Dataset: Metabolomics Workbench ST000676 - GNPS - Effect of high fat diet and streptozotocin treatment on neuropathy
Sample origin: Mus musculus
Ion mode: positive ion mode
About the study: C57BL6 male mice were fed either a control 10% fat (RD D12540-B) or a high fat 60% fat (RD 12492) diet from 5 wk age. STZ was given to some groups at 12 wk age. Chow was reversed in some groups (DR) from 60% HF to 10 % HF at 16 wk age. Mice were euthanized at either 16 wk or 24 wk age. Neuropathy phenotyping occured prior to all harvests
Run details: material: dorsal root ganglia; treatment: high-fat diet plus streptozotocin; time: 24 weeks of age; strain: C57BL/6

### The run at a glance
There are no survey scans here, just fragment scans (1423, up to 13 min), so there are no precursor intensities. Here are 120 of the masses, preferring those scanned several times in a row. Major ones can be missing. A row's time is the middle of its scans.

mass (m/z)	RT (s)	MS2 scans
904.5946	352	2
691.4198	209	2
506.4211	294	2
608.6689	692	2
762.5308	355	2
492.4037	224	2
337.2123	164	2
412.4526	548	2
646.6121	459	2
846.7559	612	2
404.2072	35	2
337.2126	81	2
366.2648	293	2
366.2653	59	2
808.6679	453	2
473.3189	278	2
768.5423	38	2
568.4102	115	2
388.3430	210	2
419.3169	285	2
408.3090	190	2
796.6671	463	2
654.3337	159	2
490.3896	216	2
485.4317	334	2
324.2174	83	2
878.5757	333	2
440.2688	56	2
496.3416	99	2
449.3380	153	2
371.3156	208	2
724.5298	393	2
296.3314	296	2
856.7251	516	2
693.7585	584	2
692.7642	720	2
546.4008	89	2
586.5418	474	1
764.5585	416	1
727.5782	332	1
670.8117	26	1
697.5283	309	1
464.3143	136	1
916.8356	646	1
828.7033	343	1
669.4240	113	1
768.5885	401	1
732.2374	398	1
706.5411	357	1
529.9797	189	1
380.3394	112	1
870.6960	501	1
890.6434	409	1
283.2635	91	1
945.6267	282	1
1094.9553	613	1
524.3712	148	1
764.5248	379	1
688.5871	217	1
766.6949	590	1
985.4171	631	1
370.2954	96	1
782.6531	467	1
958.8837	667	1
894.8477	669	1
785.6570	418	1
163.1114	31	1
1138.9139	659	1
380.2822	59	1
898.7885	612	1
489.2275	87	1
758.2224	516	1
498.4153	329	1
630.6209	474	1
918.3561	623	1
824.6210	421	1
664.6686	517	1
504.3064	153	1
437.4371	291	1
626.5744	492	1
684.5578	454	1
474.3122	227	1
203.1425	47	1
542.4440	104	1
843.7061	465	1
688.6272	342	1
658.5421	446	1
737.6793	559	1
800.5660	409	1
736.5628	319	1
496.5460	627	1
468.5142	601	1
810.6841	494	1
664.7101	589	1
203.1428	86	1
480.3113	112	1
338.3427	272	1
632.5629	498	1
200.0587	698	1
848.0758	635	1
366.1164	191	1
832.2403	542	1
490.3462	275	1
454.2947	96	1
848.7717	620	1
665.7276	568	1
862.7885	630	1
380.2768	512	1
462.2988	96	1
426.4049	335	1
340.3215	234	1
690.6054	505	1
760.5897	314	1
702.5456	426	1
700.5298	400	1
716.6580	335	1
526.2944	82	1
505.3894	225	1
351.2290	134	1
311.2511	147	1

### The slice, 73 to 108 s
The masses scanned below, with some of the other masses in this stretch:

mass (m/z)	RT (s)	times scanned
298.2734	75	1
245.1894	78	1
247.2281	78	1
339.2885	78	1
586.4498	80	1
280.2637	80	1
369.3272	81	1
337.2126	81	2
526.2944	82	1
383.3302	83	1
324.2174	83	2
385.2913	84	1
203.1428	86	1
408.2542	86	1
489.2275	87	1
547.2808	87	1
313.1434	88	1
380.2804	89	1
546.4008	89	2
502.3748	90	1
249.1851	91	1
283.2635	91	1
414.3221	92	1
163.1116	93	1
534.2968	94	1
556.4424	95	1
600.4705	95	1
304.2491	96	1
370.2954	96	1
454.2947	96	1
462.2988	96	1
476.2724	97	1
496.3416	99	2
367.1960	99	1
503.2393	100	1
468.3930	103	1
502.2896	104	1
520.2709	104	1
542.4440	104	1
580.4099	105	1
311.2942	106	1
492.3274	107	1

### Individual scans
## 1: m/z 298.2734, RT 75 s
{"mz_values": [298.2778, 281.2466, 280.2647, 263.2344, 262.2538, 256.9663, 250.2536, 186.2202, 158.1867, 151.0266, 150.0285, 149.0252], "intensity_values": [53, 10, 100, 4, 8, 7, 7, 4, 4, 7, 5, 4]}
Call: Ion C18H36NO2+, likely [M+H]+ of C18H35NO2; structure open.
Peak formulas, by exact mass:
281.2466: C18H33O2+ (loss of NH3)
280.2647: C18H34NO+ (loss of H2O)
262.2538: C18H32N+ (loss of 2 H2O)
250.2536: C17H32N+ (loss of CH4O2)
186.2202: C12H28N+ (loss of C6H8O2)

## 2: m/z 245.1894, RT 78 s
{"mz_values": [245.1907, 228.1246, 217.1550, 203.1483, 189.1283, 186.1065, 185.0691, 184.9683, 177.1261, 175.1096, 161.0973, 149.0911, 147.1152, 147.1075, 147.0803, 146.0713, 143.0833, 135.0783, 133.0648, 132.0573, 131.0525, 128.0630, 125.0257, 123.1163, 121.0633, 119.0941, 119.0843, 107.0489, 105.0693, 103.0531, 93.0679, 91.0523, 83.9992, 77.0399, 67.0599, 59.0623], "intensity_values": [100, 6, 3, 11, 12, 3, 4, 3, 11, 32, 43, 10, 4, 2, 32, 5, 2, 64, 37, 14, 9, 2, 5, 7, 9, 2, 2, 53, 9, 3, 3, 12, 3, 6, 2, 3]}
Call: Neutral losses: C5H8 to 177.1261. By mass alone: 123.1163 C9H15+, 105.0693 C8H9+.

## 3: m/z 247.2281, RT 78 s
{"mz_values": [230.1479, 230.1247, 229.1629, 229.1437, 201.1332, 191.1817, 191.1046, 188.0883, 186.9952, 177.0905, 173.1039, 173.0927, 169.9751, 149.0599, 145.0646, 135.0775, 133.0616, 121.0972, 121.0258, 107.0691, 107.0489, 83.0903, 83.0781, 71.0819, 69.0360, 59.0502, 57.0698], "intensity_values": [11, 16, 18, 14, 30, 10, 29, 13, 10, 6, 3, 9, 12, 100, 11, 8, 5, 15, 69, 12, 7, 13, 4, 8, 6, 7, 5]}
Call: By mass alone: 59.0502 C3H7O+, 57.0698 C4H9+.

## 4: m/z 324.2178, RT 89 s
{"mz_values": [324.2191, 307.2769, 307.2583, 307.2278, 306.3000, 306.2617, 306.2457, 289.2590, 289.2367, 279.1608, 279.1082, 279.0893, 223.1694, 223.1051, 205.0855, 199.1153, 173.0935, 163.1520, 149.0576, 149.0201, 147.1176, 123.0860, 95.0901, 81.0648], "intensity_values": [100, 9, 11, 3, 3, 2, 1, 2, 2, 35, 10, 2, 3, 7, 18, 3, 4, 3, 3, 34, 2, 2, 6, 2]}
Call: Ion formula C18H30NO4+; adduct and structure open. This scan alone may not settle the call.

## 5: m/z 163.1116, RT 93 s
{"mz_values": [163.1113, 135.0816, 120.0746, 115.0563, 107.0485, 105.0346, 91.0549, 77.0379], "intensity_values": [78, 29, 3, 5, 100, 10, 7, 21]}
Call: Ion formula C11H15O+; adduct and structure open. This scan alone may not settle the call.
Chance of each structure for C11H16O2 [M+H-H2O]+:
0.16 1-(4-ethoxyphenyl)propan-1-ol, CCOc1ccc(C(O)CC)cc1
0.84 something else
Peak formulas, by exact mass:
163.1113: C11H15O+ precursor
107.0485: C7H7O+ (loss of C4H8)
91.0549: C7H7+ (loss of C4H8O)
77.0379: C6H5+ (loss of C5H10O)

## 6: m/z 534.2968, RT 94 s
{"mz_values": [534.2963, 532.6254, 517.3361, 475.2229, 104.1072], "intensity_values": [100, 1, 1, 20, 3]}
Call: Ion C24H50KNO7P+, likely [M+K]+ of C24H50NO7P; structure open. Likely class: Glycerophospholipids.
Peak formulas, by exact mass:
534.2963: C24H50KNO7P+ precursor
475.2229: C21H41KO7P+ (loss of C3H9N)
104.1072: C5H14NO+

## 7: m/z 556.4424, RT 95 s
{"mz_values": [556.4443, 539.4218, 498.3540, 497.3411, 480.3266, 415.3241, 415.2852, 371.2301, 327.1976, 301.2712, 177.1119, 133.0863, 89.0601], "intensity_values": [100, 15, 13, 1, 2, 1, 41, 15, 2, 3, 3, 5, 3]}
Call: Ion formula C28H62NO9+; adduct and structure open. This scan alone may not settle the call.

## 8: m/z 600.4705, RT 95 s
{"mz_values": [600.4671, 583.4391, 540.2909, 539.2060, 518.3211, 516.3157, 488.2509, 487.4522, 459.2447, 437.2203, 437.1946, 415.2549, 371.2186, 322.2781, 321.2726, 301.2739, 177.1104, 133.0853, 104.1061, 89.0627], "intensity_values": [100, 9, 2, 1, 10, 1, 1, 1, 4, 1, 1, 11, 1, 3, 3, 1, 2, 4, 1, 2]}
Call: Ion formula C30H66NO10+; adduct and structure open. This scan alone may not settle the call.

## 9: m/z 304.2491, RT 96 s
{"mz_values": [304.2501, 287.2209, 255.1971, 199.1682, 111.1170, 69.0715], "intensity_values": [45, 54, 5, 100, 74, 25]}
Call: Tentative composition C16H34NO4+. Another ion of the same compound would help confirm this.
Peak formulas, by exact mass:
304.2501: C16H34NO4+ precursor
287.2209: C16H31O4+ (loss of NH3)
199.1682: C12H23O2+ (loss of C4H11NO2)
111.1170: C8H15+ (loss of C8H19NO4)

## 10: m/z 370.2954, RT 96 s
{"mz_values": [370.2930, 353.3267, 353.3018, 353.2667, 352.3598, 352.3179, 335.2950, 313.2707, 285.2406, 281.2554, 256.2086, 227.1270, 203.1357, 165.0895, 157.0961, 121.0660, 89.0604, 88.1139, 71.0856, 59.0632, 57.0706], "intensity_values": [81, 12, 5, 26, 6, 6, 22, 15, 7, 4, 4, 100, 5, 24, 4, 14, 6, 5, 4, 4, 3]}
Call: Ion C21H40NO4+, likely [M+NH4]+ of C21H36O4; structure open. This scan alone may not settle the call.
Chance of each structure for C21H36O4 [M+NH4]+:
0.31 CCCCCCC(C)(C)c1ccc(OCCOCCOCCO)cc1
0.69 something else
Peak formulas, by exact mass:
370.2930: C21H40NO4+ precursor
353.2667: C21H37O4+ (loss of NH3)
285.2406: C17H33O3+ (loss of C4H7NO)
227.1270: C12H19O4+ (loss of C9H21N)
71.0856: C5H11+

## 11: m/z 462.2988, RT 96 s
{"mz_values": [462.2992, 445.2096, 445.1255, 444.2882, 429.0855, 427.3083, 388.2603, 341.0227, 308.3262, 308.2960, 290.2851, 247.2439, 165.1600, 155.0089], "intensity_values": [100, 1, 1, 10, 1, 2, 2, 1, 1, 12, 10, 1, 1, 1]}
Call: Tentatively the lipid LPE O-18:3 (C23H44NO6P, [M+H]+). Another ion of the same compound would help confirm this.
Peak formulas, by exact mass:
462.2992: C23H45NO6P+ precursor
444.2882: C23H43NO5P+ (loss of H2O)
388.2603: C20H39NO4P+ (loss of C3H6O2)
308.2960: C20H38NO+ (loss of C3H7O5P)
290.2851: C20H36N+ (loss of C3H9O6P)

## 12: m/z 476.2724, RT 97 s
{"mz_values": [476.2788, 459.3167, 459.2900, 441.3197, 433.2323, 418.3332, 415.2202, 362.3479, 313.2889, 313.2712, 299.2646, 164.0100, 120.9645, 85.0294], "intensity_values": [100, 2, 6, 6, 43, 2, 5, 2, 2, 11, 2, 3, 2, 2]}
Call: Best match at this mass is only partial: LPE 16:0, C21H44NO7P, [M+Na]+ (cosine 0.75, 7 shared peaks).

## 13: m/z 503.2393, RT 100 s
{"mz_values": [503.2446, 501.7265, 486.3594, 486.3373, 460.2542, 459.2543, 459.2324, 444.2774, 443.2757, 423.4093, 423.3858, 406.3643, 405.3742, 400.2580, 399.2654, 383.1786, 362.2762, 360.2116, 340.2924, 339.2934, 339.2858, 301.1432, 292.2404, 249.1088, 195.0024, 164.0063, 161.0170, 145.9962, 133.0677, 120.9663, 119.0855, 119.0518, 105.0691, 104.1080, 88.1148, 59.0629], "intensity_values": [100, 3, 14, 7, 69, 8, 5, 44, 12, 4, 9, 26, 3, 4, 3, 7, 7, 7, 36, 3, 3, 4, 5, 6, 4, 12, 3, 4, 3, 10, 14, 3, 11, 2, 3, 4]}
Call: Ion formula C22H41NaO9P+; adduct and structure open. Another ion of the same compound would help confirm this.

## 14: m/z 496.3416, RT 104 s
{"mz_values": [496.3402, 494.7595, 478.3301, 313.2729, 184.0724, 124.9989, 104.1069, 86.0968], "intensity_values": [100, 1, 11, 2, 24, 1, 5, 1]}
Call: Comes out with scan 6, and together they fit one molecule, C24H50NO7P, as [M+K]+ there and [M+H]+ here. Fragments are those of a lysophosphatidylcholine. Mass fits LPC 16:0, C24H50NO7P, as [M+H]+.
Peak formulas, by exact mass:
496.3402: C24H51NO7P+ precursor
478.3301: C24H49NO6P+ (loss of H2O)
313.2729: C19H37O3+ (loss of C5H14NO4P)
184.0724: C5H15NO4P+
124.9989: C2H6O4P+
104.1069: C5H14NO+
86.0968: C5H12N+

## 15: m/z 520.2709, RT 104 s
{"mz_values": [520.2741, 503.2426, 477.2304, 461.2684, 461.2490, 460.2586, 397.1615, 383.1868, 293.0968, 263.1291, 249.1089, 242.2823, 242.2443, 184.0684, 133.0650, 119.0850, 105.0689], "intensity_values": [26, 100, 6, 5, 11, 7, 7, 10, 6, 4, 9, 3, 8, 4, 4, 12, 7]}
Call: Tentative composition C31H38NO6+.
Peak formulas, by exact mass:
520.2741: C31H38NO6+ precursor
503.2426: C31H35O6+ (loss of NH3)
461.2684: C30H37O4+ (loss of CHNO2)
397.1615: C23H25O6+ (loss of C8H13N)
383.1868: C23H27O5+ (loss of C8H11NO)
263.1291: C15H19O4+
133.0650: C9H9O+
119.0850: C9H11+
105.0689: C8H9+

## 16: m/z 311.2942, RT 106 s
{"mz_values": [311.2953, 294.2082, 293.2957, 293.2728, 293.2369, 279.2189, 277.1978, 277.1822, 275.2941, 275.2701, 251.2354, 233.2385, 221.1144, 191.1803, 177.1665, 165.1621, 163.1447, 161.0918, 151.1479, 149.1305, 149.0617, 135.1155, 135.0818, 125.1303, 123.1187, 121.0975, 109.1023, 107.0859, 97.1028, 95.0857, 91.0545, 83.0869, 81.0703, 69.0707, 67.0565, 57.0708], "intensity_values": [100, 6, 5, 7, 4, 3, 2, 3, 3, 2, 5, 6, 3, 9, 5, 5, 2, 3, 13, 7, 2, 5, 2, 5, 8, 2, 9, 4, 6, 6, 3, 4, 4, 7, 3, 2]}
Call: Ion formula C20H39O2+; adduct and structure open.

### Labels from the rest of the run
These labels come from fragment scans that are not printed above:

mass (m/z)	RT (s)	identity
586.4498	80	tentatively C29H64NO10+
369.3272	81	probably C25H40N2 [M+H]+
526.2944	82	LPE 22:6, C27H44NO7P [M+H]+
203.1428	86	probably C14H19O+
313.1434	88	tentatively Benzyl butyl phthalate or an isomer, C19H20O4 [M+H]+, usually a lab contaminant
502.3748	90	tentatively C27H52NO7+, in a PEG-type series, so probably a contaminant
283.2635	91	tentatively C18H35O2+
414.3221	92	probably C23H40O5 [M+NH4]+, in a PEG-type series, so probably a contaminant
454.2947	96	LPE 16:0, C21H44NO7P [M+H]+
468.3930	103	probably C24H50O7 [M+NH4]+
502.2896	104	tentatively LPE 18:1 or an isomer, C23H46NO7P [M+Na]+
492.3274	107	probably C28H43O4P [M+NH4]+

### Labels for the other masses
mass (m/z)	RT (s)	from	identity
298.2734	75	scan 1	probably C18H35NO2 [M+H]+
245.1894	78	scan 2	unassigned
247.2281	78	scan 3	unassigned
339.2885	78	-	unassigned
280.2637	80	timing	probably [M+H-H2O]+ of the molecule that gives 298.2734 (C18H35NO2)
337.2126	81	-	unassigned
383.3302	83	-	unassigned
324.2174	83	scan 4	probably C18H30NO4+
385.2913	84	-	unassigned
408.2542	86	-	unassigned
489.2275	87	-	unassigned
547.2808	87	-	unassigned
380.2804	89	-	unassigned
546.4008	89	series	likely an ethoxylated polymer, one of a series 44.026 Da apart in neutral mass
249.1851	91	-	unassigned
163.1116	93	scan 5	probably C11H15O+
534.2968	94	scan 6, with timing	probably [M+K]+ of the molecule that gives 496.3416 (LPC 16:0)
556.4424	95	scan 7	probably C28H62NO9+
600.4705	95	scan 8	probably C30H66NO10+
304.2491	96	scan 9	tentatively C16H34NO4+
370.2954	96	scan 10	probably C21H36O4 [M+NH4]+, in a PEG-type series, so probably a contaminant
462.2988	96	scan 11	tentatively LPE O-18:3, C23H44NO6P [M+H]+
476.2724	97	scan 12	unassigned
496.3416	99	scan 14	LPC 16:0, C24H50NO7P [M+H]+
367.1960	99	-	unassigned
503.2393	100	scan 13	probably C22H41NaO9P+
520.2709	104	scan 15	tentatively C31H38NO6+
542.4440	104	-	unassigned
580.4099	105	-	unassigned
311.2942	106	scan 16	probably C20H39O2+

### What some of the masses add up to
- At 75 s, 2 masses probably come from one molecule, C18H35NO2: 298.2734 [M+H]+ and 280.2637 [M+H-H2O]+.
- At 99 s, 2 masses probably come from one molecule, LPC 16:0 (C24H50NO7P): 496.3416 [M+H]+ and 534.2968 [M+K]+.